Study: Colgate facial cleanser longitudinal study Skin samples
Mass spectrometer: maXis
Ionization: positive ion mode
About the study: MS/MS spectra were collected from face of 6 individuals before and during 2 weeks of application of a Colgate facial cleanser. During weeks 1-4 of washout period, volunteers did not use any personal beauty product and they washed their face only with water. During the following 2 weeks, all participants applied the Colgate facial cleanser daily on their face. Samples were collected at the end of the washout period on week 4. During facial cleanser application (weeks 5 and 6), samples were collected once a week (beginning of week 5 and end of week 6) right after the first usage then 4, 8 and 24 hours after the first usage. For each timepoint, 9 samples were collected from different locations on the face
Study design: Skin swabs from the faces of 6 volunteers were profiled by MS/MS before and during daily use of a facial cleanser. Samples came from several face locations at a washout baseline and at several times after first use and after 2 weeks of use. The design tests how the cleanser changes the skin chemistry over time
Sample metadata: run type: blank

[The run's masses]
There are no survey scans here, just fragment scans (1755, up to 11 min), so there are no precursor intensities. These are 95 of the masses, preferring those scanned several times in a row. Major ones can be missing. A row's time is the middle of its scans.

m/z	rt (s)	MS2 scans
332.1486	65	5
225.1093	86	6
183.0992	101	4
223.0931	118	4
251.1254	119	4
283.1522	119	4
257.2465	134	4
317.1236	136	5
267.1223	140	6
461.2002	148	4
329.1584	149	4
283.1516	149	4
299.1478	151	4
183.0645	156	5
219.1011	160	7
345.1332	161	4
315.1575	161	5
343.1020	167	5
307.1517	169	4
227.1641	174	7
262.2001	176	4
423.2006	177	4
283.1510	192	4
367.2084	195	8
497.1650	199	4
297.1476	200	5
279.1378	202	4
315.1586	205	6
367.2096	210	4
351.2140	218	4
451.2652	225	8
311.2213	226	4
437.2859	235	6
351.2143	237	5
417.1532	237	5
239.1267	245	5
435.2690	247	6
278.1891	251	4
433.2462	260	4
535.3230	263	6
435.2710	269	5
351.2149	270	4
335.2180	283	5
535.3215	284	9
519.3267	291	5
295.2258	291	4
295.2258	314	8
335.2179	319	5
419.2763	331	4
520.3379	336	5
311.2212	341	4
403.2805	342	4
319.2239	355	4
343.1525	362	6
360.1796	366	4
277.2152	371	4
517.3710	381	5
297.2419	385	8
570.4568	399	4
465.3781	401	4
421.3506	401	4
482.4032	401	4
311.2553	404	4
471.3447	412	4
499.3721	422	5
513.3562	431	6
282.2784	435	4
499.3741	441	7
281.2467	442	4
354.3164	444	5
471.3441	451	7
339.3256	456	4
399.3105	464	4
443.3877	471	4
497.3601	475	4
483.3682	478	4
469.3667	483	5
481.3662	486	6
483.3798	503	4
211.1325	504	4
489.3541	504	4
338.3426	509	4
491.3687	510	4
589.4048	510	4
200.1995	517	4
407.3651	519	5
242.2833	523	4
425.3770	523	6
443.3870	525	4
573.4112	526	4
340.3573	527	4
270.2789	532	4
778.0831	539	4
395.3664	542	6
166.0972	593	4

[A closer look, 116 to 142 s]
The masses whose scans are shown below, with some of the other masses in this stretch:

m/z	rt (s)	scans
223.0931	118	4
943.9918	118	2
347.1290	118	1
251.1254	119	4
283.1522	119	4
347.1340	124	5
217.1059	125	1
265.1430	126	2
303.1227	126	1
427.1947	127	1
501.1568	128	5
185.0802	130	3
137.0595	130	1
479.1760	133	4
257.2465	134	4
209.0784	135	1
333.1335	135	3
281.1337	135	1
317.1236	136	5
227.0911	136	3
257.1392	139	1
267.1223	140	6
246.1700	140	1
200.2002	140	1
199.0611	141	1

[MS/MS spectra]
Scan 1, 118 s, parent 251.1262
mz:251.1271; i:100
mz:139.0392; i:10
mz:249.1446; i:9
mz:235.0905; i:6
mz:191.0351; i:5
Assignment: Tentative composition C12H20NaO4+. This scan alone may not settle the call.

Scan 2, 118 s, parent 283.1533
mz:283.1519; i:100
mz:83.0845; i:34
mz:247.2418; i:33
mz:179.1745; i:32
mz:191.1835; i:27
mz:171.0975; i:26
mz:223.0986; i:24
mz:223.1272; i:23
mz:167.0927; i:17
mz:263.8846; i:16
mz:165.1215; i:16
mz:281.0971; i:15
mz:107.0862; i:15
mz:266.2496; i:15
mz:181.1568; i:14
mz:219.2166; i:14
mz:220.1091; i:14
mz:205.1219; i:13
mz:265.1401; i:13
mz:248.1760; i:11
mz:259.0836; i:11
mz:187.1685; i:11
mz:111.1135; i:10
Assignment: Tentative composition C15H23O5+. This scan alone may not settle the call.

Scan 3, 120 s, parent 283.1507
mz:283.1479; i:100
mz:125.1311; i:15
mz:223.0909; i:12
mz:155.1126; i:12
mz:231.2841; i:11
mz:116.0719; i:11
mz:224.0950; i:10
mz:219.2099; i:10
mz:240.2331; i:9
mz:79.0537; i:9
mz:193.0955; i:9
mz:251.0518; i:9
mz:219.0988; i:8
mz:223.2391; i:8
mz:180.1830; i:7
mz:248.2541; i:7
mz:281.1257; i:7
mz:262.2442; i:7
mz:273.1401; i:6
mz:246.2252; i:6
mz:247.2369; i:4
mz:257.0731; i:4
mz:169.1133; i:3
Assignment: Fragments with one fitting formula: 125.1311 C9H17+, 79.0537 C6H7+. Formula: undetermined. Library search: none.

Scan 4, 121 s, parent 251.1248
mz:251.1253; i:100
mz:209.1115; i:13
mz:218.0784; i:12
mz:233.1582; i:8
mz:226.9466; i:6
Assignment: Tentative composition C12H20NaO4+. This scan alone may not settle the call.

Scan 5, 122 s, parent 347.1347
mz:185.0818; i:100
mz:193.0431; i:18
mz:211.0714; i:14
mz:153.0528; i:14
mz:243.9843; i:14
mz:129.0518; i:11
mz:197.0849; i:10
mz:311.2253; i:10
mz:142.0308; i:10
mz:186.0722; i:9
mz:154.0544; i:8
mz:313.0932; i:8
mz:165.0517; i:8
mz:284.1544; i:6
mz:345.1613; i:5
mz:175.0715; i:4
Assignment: Likely formula C15H22O9 ([M+H]+, ion C15H23O9+). This scan alone may not settle the call.
Peak formulas, by exact mass:
  m/z 185.0818 C9H13O4+
  m/z 313.0932 C14H17O8+

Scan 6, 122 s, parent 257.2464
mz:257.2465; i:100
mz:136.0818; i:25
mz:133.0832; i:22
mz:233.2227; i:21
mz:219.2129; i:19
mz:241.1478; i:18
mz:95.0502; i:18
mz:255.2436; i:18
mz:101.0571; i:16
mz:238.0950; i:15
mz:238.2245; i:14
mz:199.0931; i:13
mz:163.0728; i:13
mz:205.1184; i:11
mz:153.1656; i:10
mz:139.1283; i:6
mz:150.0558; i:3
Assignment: The ion is C16H33O2+. This scan alone may not settle the call. Much of the strong signal is not assigned to this ion.

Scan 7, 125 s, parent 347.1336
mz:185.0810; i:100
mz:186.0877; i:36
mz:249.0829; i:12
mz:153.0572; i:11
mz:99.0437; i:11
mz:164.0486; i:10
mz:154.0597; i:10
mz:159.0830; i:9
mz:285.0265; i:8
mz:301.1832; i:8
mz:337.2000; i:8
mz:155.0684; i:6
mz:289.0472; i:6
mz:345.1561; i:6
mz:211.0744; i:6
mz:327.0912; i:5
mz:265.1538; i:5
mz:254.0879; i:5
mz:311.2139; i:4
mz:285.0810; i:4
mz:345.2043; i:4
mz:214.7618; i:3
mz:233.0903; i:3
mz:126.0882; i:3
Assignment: Likely formula C15H22O9 ([M+H]+, ion C15H23O9+).
Peak formulas, by exact mass:
  m/z 99.0437 C5H7O2+
  m/z 185.0810 C9H13O4+
  m/z 211.0744 C14H11O2+

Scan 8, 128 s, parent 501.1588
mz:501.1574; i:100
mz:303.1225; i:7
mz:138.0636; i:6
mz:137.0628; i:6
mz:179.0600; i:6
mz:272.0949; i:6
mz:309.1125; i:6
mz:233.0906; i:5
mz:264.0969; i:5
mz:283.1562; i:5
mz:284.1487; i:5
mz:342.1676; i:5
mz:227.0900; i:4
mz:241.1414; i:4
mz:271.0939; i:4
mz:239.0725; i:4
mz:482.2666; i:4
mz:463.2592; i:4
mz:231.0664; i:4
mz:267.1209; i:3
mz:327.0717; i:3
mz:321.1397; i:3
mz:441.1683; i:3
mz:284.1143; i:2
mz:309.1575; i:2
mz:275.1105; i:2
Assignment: Likely Kelampayoside A, COc1cc(OC2OC(COC3OCC(O)(CO)C3O)C(O)C(O)C2O)cc(OC)c1OC or a close isomer (C20H30O13, [M+Na]+). Class: Organooxygen compounds. This ion alone may not settle the call.
Peak formulas, by exact mass:
  m/z 231.0664 C13H11O4+
  m/z 303.1225 C17H19O5+
  m/z 309.1125 C19H17O4+
  m/z 327.0717 C14H15O9+
  m/z 501.1574 precursor

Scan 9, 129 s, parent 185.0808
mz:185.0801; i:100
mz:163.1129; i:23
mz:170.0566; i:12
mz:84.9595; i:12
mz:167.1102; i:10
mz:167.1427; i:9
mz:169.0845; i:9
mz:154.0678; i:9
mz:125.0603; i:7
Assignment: The ion is C9H13O4+. This scan alone may not settle the call.

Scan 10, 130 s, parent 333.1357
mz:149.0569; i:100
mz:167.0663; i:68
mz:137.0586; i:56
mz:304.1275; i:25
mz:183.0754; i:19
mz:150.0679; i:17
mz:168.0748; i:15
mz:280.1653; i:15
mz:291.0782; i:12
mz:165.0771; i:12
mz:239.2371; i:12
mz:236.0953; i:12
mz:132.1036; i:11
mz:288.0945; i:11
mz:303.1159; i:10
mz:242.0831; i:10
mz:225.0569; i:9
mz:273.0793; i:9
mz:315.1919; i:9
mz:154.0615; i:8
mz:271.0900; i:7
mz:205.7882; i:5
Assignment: Tentative composition C18H21O6+. This scan alone may not settle the call. Much of the strong signal is not assigned to this ion.

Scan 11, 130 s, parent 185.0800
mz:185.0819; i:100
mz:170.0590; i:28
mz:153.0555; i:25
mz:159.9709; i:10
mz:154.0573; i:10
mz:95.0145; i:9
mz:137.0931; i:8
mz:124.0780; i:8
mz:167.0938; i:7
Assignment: The ion is C9H13O4+. May be an in-source fragment.

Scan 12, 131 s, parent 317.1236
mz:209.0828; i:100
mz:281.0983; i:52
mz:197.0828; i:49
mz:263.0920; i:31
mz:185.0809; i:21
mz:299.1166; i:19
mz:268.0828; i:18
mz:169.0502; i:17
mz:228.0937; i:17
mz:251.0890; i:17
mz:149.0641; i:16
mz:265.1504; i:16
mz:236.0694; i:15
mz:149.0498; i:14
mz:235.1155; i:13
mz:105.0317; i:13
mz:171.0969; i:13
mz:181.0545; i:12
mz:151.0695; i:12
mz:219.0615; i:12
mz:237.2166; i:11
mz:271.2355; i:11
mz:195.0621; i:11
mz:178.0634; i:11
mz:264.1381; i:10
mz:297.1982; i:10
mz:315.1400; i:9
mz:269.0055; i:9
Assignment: Tentative composition C14H21O8+. This scan alone may not settle the call.

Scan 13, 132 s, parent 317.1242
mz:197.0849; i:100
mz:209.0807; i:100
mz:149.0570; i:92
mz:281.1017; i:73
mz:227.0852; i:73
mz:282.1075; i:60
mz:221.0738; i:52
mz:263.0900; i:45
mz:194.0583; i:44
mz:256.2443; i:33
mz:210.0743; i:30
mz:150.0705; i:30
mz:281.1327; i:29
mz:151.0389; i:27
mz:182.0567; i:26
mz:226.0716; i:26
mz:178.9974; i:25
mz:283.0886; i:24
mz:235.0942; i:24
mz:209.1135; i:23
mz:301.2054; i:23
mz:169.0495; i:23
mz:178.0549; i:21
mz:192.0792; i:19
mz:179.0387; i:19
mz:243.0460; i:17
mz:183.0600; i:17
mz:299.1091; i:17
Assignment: Tentative composition C14H21O8+. This scan alone may not settle the call. Much of the strong signal is not assigned to this ion.

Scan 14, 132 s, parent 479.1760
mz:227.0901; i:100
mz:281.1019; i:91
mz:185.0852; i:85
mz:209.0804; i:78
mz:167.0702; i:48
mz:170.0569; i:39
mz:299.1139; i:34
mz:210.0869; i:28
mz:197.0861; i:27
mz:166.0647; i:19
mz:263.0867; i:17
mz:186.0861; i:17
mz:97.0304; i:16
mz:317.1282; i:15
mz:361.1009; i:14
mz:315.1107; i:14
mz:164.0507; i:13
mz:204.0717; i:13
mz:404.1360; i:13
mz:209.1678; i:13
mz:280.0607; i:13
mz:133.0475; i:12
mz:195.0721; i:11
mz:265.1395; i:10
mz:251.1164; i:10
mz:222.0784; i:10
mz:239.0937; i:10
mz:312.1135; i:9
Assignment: Elutes with scan 8, and together they fit one molecule, C20H30O13, as [M+Na]+ there and [M+H]+ here. That would make the ion C20H31O13+.
Chance of each structure for C20H30O13 [M+H]+:
  Kelampayoside A, COc1cc(OC2OC(COC3OCC(O)(CO)C3O)C(O)C(O)C2O)cc(OC)c1OC 13%
  COc1cc(OC2OC(COC3OCC(O)C(O)C3O)C(O)C(O)C2O)cc(OC)c1OC 6%
  not listed 81%
Peak formulas, by exact mass:
  m/z 167.0702 C9H11O3+
  m/z 209.0804 C11H13O4+
  m/z 227.0901 C11H15O5+
  m/z 281.1019 C14H17O6+
  m/z 299.1139 C14H19O7+

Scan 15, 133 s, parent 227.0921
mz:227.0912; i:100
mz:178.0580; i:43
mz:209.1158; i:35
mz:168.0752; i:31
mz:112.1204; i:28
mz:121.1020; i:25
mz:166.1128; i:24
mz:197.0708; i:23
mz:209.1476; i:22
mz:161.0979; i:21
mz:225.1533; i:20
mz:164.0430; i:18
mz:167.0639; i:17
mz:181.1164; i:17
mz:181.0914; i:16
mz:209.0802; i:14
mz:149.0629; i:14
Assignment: The ion is C11H15O5+. This scan alone may not settle the call. Much of the strong signal is not assigned to this ion.

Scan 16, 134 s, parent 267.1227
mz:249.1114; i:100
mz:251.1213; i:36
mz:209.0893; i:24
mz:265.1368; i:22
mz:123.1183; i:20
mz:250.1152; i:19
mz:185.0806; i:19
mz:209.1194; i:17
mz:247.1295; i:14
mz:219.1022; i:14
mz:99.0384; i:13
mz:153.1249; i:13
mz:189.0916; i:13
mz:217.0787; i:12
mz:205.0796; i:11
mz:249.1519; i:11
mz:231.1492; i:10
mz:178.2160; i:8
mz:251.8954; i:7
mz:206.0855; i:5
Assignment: Tentative composition C14H19O5+. This scan alone may not settle the call.

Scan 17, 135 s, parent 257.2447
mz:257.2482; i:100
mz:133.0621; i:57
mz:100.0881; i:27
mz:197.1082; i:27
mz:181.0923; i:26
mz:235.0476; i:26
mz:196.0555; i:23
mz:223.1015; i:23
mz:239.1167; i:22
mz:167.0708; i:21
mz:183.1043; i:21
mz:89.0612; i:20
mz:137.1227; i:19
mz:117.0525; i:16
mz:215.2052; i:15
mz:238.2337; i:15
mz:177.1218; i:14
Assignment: Tentative composition C16H33O2+. This scan alone may not settle the call. Much of the strong signal is not assigned to this ion.

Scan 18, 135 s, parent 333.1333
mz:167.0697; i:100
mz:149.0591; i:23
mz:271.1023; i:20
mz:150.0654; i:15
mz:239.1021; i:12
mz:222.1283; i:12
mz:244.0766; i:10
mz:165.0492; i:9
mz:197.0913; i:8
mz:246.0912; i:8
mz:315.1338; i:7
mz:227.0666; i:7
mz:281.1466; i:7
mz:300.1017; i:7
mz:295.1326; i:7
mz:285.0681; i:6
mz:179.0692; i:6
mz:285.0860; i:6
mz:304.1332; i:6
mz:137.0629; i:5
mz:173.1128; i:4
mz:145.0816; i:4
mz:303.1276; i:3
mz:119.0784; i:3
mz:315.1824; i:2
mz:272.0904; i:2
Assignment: Tentative composition C18H21O6+.
Peak formulas, by exact mass:
  m/z 149.0591 C9H9O2+
  m/z 167.0697 C9H11O3+
  m/z 179.0692 C10H11O3+

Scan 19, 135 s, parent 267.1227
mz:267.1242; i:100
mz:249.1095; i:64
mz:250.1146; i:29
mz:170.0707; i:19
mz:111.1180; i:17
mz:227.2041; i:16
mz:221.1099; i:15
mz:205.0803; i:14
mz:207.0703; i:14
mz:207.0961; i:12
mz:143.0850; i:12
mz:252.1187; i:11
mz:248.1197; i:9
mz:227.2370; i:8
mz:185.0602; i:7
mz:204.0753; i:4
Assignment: Tentative composition C14H19O5+. This scan alone may not settle the call.

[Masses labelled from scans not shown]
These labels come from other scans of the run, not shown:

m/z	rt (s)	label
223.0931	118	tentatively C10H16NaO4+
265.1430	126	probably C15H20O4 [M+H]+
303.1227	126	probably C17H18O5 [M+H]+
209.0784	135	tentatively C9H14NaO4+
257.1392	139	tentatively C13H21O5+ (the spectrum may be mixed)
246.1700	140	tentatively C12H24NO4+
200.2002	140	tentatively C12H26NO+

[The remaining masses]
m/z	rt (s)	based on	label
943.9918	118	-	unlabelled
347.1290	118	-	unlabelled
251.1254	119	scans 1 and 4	tentatively C12H20NaO4+
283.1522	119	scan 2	tentatively C15H23O5+
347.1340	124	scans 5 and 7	probably C15H22O9 [M+H]+
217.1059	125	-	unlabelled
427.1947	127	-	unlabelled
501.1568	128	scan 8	likely Kelampayoside A or an isomer, C20H30O13 [M+Na]+
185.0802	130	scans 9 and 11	probably C9H13O4+
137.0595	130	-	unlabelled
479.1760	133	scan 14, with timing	probably [M+H]+ of the molecule that gives 501.1568 (likely Kelampayoside A or an isomer)
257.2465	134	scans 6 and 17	probably C16H33O2+ (the spectrum may be mixed)
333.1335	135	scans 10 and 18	tentatively C18H21O6+ (the spectrum may be mixed)
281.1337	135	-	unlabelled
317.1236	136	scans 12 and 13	tentatively C14H21O8+
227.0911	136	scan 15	probably C11H15O5+ (the spectrum may be mixed)
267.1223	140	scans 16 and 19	tentatively C14H19O5+
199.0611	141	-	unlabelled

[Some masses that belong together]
- At 128 s, 2 masses probably come from one molecule, likely Kelampayoside A or an isomer (C20H30O13): 501.1568 [M+Na]+ and 479.1760 [M+H]+.